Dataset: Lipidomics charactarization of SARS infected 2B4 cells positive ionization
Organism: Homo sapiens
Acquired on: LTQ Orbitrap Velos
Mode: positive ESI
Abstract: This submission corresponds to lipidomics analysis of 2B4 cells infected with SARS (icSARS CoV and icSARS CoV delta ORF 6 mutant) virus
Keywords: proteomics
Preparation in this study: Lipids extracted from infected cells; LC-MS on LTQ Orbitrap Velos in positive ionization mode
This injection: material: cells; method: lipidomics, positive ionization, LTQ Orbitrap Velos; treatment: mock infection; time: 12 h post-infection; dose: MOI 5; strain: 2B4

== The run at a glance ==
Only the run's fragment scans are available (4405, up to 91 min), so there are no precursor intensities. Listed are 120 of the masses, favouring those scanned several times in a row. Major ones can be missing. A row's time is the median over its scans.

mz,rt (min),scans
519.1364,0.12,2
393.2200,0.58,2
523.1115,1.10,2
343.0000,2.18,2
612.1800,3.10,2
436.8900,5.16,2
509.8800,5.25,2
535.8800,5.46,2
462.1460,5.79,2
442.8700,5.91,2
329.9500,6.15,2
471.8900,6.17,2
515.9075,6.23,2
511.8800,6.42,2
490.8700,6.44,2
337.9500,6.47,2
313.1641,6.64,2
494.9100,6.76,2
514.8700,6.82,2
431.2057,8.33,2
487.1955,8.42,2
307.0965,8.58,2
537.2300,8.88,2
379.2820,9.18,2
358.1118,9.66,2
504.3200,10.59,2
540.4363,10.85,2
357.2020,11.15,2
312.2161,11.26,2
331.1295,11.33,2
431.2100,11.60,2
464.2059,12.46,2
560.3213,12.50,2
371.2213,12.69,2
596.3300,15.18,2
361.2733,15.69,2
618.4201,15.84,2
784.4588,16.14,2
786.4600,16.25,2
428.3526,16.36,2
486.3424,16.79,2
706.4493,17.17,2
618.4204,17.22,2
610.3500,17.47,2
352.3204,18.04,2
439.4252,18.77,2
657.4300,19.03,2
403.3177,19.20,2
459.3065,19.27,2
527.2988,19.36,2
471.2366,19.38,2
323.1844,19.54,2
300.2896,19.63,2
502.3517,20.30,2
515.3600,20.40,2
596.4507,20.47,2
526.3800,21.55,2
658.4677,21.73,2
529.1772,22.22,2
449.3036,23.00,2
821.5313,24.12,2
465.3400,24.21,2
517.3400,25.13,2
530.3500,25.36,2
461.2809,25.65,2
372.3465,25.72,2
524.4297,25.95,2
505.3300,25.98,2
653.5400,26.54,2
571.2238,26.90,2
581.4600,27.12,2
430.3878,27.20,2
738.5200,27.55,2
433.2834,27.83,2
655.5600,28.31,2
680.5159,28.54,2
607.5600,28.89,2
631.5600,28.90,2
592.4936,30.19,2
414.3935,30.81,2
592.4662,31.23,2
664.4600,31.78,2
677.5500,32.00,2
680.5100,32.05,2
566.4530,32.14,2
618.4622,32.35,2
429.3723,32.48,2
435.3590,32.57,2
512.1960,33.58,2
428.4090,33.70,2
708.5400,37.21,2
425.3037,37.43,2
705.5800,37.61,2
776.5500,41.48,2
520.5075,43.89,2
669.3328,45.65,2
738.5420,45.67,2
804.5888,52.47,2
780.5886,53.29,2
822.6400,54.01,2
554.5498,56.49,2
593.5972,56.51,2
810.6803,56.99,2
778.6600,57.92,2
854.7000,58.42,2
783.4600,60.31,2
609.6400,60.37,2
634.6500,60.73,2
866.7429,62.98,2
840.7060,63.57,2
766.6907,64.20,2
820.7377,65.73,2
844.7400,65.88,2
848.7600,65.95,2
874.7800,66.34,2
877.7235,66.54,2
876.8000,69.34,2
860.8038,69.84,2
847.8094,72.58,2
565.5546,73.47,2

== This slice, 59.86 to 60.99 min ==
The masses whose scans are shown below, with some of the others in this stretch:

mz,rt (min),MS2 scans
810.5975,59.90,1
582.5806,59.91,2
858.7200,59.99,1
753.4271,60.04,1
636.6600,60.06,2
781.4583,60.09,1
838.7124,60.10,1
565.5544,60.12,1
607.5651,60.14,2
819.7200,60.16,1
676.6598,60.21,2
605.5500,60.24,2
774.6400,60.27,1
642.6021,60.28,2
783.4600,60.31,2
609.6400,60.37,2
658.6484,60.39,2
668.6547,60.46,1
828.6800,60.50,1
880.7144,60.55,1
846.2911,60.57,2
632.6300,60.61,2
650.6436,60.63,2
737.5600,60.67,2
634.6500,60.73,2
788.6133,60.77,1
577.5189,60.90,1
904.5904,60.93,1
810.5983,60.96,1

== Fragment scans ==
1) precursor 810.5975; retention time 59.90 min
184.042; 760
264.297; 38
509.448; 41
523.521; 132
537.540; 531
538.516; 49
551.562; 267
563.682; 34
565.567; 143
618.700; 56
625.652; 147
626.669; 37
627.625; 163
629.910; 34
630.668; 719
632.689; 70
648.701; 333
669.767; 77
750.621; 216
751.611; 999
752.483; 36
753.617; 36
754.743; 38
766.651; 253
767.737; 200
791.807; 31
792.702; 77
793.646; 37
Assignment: Tentative composition C44H86NNaO8P+. Another ion of the same compound would help confirm this.

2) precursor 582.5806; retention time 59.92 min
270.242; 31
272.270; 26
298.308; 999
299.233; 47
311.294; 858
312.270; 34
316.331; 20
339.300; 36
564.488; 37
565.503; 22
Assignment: Tentative composition C37H76NO3+.

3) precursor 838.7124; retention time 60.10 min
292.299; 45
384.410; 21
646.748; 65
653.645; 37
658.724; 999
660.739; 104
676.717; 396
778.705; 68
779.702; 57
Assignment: Likely formula C50H95NO8 ([M+H]+, ion C50H96NO8+). This scan alone may not settle the call. Estimated probability 0.79.
Peak formulas, by exact mass: 660.739 C46H94N+; 658.724 C46H92N+; 292.299 C20H38N+

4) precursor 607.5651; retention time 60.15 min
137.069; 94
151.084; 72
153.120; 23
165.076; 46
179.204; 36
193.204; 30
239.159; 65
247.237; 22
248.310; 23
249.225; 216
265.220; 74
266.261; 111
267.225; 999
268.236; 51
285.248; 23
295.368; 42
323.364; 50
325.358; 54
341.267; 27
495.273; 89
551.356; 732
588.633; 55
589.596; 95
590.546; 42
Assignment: Composition C39H75O4+; not identified further. This scan alone may not settle the call.

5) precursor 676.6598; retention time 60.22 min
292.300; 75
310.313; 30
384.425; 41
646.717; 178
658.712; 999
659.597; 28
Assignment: Composition C44H86NO3+; not identified further. This scan alone may not settle the call. Some main peaks are unassigned, so the spectrum may be mixed.

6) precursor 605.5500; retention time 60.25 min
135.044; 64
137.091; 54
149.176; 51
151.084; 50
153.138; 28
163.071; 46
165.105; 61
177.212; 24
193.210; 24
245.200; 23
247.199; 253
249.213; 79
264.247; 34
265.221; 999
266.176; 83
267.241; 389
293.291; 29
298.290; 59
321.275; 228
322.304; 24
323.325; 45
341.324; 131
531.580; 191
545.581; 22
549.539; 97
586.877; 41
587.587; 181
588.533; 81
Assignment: Composition C39H73O4+; not identified further. This scan alone may not settle the call.

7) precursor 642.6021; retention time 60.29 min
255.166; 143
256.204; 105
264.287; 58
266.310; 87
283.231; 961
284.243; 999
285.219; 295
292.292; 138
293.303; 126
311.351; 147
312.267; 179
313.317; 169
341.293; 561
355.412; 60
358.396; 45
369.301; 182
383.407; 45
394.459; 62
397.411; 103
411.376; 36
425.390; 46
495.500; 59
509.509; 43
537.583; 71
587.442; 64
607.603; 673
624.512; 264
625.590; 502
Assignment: Tentative composition C39H80NO5+.

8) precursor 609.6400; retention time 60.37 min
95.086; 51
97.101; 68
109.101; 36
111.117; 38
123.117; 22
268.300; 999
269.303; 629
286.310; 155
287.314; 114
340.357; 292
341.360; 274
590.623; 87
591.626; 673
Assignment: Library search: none. No formula scored well. By mass alone: 97.101 C7H13+, 95.086 C7H11+.

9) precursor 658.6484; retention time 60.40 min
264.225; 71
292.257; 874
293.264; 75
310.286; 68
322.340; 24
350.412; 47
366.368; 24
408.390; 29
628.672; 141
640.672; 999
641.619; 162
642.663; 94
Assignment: Composition C44H84NO2+; not identified further. This scan alone may not settle the call. Some main peaks are unassigned, so the spectrum may be mixed.

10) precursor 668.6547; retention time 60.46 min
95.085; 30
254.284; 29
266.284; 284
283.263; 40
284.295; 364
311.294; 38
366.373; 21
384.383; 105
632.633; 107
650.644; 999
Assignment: Likely formula C42H85NO4 ([M+H]+, ion C42H86NO4+). Estimated probability 1.00. Class: Sphingolipids.
Peak formulas, by exact mass: 650.644 C42H84NO3+; 632.633 C42H82NO2+; 384.383 C24H50NO2+; 284.295 C18H38NO+; 266.284 C18H36N+

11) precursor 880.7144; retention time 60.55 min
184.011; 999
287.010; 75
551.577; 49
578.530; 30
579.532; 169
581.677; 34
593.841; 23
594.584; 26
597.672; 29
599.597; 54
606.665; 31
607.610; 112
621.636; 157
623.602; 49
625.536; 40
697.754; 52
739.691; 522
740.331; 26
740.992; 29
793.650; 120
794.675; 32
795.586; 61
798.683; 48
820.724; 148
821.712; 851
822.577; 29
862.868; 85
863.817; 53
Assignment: Tentative composition C52H99NO7P+. Estimated probability 0.51.
Peak formulas, by exact mass: 821.712 C51H98O5P+; 599.597 C38H79O4+; 579.532 C37H71O4+; 551.577 C37H75O2+

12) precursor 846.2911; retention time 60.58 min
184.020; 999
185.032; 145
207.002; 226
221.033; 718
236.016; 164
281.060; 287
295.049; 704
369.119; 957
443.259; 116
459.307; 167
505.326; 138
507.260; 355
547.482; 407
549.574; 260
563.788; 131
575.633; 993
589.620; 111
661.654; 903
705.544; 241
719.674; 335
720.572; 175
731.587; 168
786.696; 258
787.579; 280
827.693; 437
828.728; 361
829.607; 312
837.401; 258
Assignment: Reads as siloxane background ion. This scan alone may not settle the call. Estimated probability 0.93.

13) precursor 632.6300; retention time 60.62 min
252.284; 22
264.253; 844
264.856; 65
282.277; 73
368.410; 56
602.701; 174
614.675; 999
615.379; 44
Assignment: Composition C42H82NO2+; not identified further. This scan alone may not settle the call. Some main peaks are unassigned, so the spectrum may be mixed.

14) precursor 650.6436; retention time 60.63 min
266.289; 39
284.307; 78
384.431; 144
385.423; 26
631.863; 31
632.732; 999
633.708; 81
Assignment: Tentative composition C42H84NO3+. This scan alone may not settle the call.

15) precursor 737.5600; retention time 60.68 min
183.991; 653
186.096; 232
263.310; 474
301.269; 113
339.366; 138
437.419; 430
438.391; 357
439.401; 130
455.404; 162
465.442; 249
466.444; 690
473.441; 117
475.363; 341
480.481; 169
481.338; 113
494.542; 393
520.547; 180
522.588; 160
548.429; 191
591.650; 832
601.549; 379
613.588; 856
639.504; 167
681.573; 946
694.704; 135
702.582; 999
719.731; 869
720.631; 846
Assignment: Tentative composition C42H78N2O6P+. This scan alone may not settle the call.

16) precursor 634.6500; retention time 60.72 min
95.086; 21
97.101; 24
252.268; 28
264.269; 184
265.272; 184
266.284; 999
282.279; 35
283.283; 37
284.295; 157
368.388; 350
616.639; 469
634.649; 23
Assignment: Composition C42H84NO2+; not identified further. Estimated probability 1.00.
Peak formulas, by exact mass: 634.649 C42H84NO2+ precursor; 616.639 C42H82NO+; 368.388 C24H50NO+; 284.295 C18H38NO+; 266.284 C18H36N+; 264.269 C18H34N+

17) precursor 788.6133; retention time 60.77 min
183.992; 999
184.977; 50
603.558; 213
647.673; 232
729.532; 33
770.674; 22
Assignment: A weak lead: PC 36:1, C44H86NO8P, [M+H]+. This scan alone may not settle the call. Estimated probability 0.70.
Peak formulas, by exact mass: 603.558 C39H73NO3+•; 183.992 C7H5O4P+•

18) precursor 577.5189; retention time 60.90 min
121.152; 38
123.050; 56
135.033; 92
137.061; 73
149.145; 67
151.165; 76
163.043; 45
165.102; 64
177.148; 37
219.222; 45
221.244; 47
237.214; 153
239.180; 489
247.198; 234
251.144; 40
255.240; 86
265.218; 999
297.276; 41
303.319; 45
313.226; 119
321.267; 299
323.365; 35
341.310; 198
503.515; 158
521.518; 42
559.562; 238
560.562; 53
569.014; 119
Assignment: Composition C37H69O4+; not identified further. This scan alone may not settle the call.

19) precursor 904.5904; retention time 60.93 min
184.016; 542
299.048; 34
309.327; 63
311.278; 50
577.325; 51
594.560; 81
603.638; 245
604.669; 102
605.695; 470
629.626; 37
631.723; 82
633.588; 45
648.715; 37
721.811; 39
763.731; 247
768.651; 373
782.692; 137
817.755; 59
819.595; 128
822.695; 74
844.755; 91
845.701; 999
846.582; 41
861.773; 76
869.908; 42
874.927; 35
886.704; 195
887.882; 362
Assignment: Tentative composition C47H87NO13P+. Some main peaks are unassigned, so the spectrum may be mixed.

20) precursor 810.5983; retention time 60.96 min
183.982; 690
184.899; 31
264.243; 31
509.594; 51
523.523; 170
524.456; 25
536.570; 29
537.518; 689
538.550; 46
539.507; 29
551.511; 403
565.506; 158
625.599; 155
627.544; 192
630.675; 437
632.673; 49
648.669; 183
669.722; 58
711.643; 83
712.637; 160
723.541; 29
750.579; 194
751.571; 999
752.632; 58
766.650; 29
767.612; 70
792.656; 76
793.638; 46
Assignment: Tentative composition C46H85NO8P+. Some main peaks are unassigned, so the spectrum may be mixed.

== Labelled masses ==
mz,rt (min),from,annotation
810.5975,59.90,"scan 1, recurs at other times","tentatively C44H86NNaO8P+ (perhaps background, or a peak's tail)"
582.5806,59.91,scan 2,tentatively C37H76NO3+
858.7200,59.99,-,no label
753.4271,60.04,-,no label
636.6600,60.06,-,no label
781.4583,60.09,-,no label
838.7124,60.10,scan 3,probably C50H95NO8 [M+H]+
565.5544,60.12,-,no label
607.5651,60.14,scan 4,probably C39H75O4+
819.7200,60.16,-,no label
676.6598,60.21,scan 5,probably C44H86NO3+ (the spectrum may be mixed)
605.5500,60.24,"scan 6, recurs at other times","probably C39H73O4+ (perhaps background, or a peak's tail)"
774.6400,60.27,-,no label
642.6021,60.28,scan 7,tentatively C39H80NO5+
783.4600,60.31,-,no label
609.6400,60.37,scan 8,no label
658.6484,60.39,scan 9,probably C44H84NO2+ (the spectrum may be mixed)
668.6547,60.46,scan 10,probably C42H85NO4 [M+H]+
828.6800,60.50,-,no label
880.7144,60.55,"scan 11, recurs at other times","tentatively C52H99NO7P+ (perhaps background, or a peak's tail)"
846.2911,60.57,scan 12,probably a siloxane background ion
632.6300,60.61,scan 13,probably C42H82NO2+ (the spectrum may be mixed)
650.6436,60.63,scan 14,tentatively C42H84NO3+
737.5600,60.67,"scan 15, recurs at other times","tentatively C42H78N2O6P+ (perhaps background, or a peak's tail)"
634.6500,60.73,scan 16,C42H84NO2+
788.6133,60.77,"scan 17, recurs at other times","tentatively PC 36:1, C44H86NO8P [M+H]+ (perhaps background, or a peak's tail)"
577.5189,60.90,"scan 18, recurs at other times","probably C37H69O4+ (perhaps background, or a peak's tail)"
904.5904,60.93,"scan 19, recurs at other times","tentatively C47H87NO13P+ (the spectrum may be mixed) (perhaps background, or a peak's tail)"
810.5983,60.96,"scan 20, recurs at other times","tentatively C46H85NO8P+ (the spectrum may be mixed) (perhaps background, or a peak's tail)"